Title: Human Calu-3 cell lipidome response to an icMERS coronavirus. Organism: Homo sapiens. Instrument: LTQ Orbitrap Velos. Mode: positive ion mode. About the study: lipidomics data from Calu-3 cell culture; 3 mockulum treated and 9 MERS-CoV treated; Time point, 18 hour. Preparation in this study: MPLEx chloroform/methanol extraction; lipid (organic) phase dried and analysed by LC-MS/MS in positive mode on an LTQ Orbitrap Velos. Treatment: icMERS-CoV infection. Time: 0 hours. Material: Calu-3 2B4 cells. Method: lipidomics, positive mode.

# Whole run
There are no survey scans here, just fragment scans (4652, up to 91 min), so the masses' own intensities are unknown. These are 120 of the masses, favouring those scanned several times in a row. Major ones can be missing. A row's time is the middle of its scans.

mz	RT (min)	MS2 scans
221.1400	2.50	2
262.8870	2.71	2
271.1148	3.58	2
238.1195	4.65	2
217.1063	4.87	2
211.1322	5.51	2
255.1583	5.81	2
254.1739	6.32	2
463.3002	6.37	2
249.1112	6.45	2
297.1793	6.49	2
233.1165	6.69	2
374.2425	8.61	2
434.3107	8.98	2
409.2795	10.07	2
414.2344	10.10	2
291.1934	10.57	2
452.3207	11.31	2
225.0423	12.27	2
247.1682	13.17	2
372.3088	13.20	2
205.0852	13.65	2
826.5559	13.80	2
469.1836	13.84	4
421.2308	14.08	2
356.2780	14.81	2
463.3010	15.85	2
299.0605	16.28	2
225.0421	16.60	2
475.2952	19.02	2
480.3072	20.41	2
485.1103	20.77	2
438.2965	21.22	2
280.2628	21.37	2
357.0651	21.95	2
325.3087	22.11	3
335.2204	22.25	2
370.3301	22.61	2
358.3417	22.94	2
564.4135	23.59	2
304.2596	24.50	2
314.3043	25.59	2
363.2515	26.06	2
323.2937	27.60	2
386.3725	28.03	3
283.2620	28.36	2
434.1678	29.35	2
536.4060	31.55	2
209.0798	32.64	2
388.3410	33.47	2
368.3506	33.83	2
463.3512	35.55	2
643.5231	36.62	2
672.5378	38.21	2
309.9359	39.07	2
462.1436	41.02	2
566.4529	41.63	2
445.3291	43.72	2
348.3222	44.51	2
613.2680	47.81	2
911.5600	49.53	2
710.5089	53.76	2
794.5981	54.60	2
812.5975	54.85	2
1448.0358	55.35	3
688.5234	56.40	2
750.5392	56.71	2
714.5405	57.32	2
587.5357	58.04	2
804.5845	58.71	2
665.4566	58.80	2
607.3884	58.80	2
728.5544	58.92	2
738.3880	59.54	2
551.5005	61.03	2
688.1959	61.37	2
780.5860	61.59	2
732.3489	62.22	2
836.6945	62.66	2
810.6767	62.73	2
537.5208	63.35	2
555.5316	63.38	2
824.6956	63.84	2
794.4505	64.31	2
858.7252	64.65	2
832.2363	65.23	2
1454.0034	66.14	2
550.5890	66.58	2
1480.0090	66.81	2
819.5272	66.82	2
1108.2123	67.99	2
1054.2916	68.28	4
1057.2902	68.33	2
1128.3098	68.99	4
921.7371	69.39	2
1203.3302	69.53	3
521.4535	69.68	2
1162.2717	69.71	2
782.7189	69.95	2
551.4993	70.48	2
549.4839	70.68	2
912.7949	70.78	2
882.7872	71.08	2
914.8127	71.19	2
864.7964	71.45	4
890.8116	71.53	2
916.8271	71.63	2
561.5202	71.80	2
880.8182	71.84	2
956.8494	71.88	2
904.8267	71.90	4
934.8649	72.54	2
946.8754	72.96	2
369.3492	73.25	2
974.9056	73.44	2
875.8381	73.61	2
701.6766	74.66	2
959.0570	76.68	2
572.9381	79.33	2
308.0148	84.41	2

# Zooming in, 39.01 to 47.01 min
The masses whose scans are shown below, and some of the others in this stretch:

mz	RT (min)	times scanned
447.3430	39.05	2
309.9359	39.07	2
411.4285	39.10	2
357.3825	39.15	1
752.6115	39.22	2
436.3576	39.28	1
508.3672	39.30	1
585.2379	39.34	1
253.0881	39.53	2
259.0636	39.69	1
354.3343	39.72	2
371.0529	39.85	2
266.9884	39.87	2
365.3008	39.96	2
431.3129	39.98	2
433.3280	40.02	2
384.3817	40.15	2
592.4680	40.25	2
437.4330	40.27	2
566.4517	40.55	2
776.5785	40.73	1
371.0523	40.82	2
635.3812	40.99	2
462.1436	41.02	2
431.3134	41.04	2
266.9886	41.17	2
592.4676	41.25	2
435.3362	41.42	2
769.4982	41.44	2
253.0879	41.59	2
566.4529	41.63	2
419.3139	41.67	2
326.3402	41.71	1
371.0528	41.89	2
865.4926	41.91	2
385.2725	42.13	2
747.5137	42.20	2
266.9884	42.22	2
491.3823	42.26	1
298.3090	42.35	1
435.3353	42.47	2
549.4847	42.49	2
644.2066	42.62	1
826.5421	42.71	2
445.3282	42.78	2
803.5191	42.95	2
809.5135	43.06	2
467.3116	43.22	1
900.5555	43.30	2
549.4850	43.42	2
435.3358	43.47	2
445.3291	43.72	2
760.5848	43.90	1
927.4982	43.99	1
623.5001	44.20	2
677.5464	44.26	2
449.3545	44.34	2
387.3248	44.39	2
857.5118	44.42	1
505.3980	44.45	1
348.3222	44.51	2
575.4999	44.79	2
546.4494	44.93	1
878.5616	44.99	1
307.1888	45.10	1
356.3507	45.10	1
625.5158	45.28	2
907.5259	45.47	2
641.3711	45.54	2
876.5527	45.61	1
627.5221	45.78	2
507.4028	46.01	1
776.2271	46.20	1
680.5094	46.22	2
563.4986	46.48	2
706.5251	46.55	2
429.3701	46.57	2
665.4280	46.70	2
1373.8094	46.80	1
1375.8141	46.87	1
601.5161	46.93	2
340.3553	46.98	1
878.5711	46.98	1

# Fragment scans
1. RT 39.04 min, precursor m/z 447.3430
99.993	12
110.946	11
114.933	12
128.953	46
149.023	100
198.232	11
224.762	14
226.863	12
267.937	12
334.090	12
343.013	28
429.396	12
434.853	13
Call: Best ion formula, uncertain: C28H47O4+. A better scan would help confirm this.

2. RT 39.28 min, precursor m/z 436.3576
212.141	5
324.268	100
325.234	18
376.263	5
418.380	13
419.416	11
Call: Formula candidates: C30H46NO+ 0.13.

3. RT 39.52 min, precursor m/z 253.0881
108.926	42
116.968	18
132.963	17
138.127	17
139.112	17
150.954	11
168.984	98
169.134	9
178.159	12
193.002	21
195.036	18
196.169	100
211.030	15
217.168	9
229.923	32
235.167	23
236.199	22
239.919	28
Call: Small ions: 139.112 C9H15O+.

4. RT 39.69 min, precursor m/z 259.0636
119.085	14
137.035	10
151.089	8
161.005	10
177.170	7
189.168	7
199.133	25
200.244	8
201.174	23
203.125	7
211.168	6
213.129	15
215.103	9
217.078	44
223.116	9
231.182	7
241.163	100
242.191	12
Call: Small ions: 119.085 C9H11+.

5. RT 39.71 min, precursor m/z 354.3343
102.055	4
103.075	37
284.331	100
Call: Likely formula C22H43NO2 ([M+H]+, ion C22H44NO2+). (p = 0.73).
Fragment ions:
- 103.075 C5H11O2+
- 284.331 C19H42N+ (loss of C3H2O2)

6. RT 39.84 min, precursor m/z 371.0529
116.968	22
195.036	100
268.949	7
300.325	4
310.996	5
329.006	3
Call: Likely metal adduct ion. (p = 0.78)

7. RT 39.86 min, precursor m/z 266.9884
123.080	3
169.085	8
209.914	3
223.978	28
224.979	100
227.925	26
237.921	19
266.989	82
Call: Likely inorganic or metal-containing ion. (p = 0.80)

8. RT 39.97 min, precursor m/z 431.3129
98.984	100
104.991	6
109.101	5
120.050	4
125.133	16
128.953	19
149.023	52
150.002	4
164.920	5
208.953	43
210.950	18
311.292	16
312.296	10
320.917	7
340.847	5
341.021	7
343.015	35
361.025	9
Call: Small ions: 125.133 C9H17+, 109.101 C8H13+.

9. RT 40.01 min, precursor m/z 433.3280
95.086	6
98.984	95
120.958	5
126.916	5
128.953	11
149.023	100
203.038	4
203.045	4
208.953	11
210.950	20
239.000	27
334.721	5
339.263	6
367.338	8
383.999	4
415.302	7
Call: Best ion formula, uncertain: C27H45O4+.

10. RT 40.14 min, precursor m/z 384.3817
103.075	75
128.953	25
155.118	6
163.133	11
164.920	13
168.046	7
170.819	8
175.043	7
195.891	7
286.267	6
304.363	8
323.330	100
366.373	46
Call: Best ion formula, uncertain: C24H50NO2+. A better scan would help confirm this. (p = 0.84).
Fragment ions:
- 103.075 C5H11O2+
- 323.330 C22H43O+ (loss of C2H7NO)
- 366.373 C24H48NO+ (loss of H2O)

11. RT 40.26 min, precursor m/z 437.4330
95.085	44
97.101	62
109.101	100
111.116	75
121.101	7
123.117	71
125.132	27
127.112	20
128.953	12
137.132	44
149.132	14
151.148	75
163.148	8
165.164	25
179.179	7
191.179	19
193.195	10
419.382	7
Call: Likely formula C29H56O2 ([M+H]+, ion C29H57O2+). (p = 0.86).
Fragment ions:
- 95.085 C7H11+
- 97.101 C7H13+
- 109.101 C8H13+
- 111.116 C8H15+
- 121.101 C9H13+
- 123.117 C9H15+
- 125.132 C9H17+
- 127.112 C8H15O+
- 137.132 C10H17+
- 149.132 C11H17+
- 151.148 C11H19+
- 163.148 C12H19+
- 165.164 C12H21+
- 179.179 C13H23+
- 191.179 C14H23+
- 193.195 C14H25+

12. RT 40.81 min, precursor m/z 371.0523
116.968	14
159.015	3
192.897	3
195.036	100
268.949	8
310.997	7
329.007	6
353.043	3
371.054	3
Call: Likely metal adduct ion. (p = 0.78)

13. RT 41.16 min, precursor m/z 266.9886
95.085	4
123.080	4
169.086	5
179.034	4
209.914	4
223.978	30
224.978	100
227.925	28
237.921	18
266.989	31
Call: Likely inorganic or metal-containing ion. (p = 0.80)

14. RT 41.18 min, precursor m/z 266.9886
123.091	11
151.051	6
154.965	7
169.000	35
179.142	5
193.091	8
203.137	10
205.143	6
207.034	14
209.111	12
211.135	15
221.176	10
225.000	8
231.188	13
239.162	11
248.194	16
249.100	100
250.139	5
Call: Likely inorganic or metal-containing ion. A better scan would help confirm this. (p = 0.78)

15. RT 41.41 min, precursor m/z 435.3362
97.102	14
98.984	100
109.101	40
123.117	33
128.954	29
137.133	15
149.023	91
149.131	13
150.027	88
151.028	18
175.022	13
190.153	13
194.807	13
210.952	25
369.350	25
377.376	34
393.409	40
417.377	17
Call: Small ions: 137.133 C10H17+, 123.117 C9H15+, 109.101 C8H13+, 97.102 C7H13+.

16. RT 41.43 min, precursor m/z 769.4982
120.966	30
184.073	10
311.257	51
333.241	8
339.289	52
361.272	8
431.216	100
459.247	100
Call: Best ion formula, uncertain: C40H75NaO10P+. (p = 0.69). Likely class: Glycerophospholipids.
Fragment ions:
- 311.257 C19H35O3+
- 339.289 C21H39O3+
- 459.247 C21H41NaO7P+

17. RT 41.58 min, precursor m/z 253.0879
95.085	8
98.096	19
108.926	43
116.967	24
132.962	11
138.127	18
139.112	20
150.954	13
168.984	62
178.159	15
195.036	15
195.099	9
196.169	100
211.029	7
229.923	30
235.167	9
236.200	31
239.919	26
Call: Small ions: 139.112 C9H15O+, 95.085 C7H11+.

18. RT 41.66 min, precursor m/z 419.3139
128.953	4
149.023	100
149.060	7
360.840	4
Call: Likely formula C26H42O4 ([M+H]+, ion C26H43O4+). (p = 0.80). Likely class: Benzene and substituted derivatives.
Fragment ions:
- 149.023 C8H5O3+
- 149.060 C9H9O2+
Possible structures for C26H42O4 [M+H]+ (probability):
- Diisononyl phthalate, CC(C)CCCCCCOC(=O)c1ccccc1C(=O)OCCCCCCC(C)C, p=0.09
- Octyl decyl phthalate, CCCCCCCCCCOC(=O)c1ccccc1C(=O)OCCCCCCCC, p=0.06
- 1-O-dodecyl 2-O-(4-methylpentyl) benzene-1,2-dicarboxylate, CCCCCCCCCCCCOC(=O)c1ccccc1C(=O)OCCCC(C)C, p=0.04
- Dinonyl phthalate, CCCCCCCCCOC(=O)c1ccccc1C(=O)OCCCCCCCCC, p=0.04
- Di(2-nonyl) phthalate, CCCCCCCC(C)OC(=O)c1ccccc1C(=O)OC(C)CCCCCCC, p=0.03
- other, p=0.74

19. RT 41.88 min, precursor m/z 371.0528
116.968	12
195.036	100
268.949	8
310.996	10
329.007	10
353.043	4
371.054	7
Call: Likely metal adduct ion. (p = 0.78)

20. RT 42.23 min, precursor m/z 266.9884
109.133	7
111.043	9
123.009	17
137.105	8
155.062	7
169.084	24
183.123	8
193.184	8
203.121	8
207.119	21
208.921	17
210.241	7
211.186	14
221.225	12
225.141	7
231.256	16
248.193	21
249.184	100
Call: Likely inorganic or metal-containing ion. A better scan would help confirm this. (p = 0.78)

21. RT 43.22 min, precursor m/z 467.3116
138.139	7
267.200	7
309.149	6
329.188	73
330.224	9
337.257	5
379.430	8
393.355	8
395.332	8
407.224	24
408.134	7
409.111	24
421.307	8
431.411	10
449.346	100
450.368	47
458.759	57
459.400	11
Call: Best ion formula, uncertain: C28H44NaO4+. This ion alone may not settle the call.

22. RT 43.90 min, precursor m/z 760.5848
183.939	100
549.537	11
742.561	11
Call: Best ion formula, uncertain: C42H83NO8P+. A better scan would help confirm this. (p = 0.75).
Fragment ions:
- 549.537 C40H69+

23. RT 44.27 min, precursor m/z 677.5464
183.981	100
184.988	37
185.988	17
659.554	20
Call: Likely inorganic or metal-containing ion. (p = 0.80)

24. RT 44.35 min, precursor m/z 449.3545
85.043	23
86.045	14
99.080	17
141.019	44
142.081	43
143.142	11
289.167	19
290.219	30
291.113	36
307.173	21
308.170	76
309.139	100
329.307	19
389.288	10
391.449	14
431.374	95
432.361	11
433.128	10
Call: Small ions: 99.080 C6H11O+.

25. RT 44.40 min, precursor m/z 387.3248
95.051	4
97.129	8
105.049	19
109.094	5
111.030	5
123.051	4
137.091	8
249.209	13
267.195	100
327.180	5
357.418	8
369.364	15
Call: Ion formula C26H43O2+; adduct and structure open. A better scan would help confirm this. Some main peaks are unassigned, so the spectrum may be mixed.

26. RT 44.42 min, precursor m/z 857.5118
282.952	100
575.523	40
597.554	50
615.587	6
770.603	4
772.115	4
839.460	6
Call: Best ion formula, uncertain: C43H79NaO13P+. A better scan would help confirm this.

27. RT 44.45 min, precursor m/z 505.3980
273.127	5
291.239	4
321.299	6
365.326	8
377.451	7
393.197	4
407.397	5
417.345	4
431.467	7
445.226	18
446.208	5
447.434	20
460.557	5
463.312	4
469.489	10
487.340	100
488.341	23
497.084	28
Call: Best ion formula, uncertain: C30H53N2O4+. A better scan would help confirm this. Some main peaks are unassigned, so the spectrum may be mixed.

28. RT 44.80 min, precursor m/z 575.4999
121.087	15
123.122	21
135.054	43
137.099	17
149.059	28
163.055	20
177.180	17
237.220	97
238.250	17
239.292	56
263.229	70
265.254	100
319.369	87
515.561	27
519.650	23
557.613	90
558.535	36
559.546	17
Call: Ion formula C37H67O4+; adduct and structure open. A better scan would help confirm this.

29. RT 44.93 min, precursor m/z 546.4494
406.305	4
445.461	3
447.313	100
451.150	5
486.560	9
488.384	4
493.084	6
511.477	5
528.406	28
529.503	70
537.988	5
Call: Best ion formula, uncertain: C34H60NO4+. A better scan would help confirm this. Some main peaks are unassigned, so the spectrum may be mixed.

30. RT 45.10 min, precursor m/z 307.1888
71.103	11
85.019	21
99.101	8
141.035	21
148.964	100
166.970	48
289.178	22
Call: Ion formula C18H27O4+; adduct and structure open. A better scan would help confirm this. Some main peaks are unassigned, so the spectrum may be mixed.

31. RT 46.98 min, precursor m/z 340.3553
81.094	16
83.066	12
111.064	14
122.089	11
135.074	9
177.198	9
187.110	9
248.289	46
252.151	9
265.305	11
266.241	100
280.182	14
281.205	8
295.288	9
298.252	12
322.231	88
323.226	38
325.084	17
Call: Not annotated.

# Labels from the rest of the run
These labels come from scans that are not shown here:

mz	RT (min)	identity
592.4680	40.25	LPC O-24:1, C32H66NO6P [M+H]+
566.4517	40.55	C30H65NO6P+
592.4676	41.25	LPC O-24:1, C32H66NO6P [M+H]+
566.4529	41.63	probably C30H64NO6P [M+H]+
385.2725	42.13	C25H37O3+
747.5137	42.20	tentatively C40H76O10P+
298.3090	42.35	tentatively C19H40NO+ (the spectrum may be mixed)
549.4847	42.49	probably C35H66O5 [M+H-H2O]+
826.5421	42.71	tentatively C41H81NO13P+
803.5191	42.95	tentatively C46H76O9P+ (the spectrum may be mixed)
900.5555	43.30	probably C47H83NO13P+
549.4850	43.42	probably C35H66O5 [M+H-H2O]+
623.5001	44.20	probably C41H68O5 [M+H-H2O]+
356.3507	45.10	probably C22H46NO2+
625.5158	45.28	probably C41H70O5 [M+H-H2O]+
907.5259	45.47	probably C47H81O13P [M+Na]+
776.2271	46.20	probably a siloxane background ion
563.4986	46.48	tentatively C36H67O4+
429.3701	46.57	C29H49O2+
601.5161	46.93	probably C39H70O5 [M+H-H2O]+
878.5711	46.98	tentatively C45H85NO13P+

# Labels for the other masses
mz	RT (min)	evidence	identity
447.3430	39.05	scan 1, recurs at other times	tentatively C28H47O4+ (perhaps background, or a peak's tail)
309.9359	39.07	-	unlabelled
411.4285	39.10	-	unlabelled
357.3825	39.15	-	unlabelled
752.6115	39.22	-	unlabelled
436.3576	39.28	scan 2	unlabelled
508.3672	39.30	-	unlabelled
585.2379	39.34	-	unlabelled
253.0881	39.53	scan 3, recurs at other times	unlabelled (perhaps background, or a peak's tail)
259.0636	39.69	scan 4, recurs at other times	unlabelled (perhaps background, or a peak's tail)
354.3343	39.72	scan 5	probably C22H43NO2 [M+H]+
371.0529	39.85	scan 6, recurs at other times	probably a metal adduct ion (perhaps background, or a peak's tail)
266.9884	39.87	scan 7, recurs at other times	probably an inorganic or metal-containing ion (perhaps background, or a peak's tail)
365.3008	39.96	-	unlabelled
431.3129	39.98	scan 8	unlabelled
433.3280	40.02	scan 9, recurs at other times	tentatively C27H45O4+ (perhaps background, or a peak's tail)
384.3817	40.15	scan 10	tentatively C24H50NO2+
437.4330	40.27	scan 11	probably C29H56O2 [M+H]+
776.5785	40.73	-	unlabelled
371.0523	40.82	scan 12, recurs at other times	probably a metal adduct ion (perhaps background, or a peak's tail)
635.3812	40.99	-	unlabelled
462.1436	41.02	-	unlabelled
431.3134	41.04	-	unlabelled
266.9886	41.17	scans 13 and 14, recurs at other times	probably an inorganic or metal-containing ion (perhaps background, or a peak's tail)
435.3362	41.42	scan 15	unlabelled
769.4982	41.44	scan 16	tentatively C40H75NaO10P+
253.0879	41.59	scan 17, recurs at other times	unlabelled (perhaps background, or a peak's tail)
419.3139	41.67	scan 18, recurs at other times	probably C26H42O4 [M+H]+ (perhaps background, or a peak's tail)
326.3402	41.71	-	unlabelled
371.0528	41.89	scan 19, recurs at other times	probably a metal adduct ion (perhaps background, or a peak's tail)
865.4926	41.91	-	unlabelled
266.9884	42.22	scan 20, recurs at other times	probably an inorganic or metal-containing ion (perhaps background, or a peak's tail)
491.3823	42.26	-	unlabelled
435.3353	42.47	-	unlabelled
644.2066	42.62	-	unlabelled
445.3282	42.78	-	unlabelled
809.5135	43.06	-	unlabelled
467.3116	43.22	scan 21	tentatively C28H44NaO4+
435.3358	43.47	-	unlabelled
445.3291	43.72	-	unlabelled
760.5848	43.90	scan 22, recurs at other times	tentatively C42H83NO8P+ (perhaps background, or a peak's tail)
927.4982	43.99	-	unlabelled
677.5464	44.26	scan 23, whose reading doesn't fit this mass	unlabelled
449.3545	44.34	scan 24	unlabelled
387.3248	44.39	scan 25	probably C26H43O2+ (the spectrum may be mixed)
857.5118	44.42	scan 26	tentatively C43H79NaO13P+
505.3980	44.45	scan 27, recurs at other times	tentatively C30H53N2O4+ (the spectrum may be mixed) (perhaps background, or a peak's tail)
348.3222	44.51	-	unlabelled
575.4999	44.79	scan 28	probably C37H67O4+
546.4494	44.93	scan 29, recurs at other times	tentatively C34H60NO4+ (the spectrum may be mixed) (perhaps background, or a peak's tail)
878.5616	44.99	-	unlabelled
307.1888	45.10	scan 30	probably C18H27O4+ (the spectrum may be mixed)
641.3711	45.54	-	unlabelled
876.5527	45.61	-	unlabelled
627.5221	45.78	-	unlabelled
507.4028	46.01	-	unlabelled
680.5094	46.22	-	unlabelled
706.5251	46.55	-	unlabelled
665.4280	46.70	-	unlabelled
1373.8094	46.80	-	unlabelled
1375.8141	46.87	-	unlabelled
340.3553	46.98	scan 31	unlabelled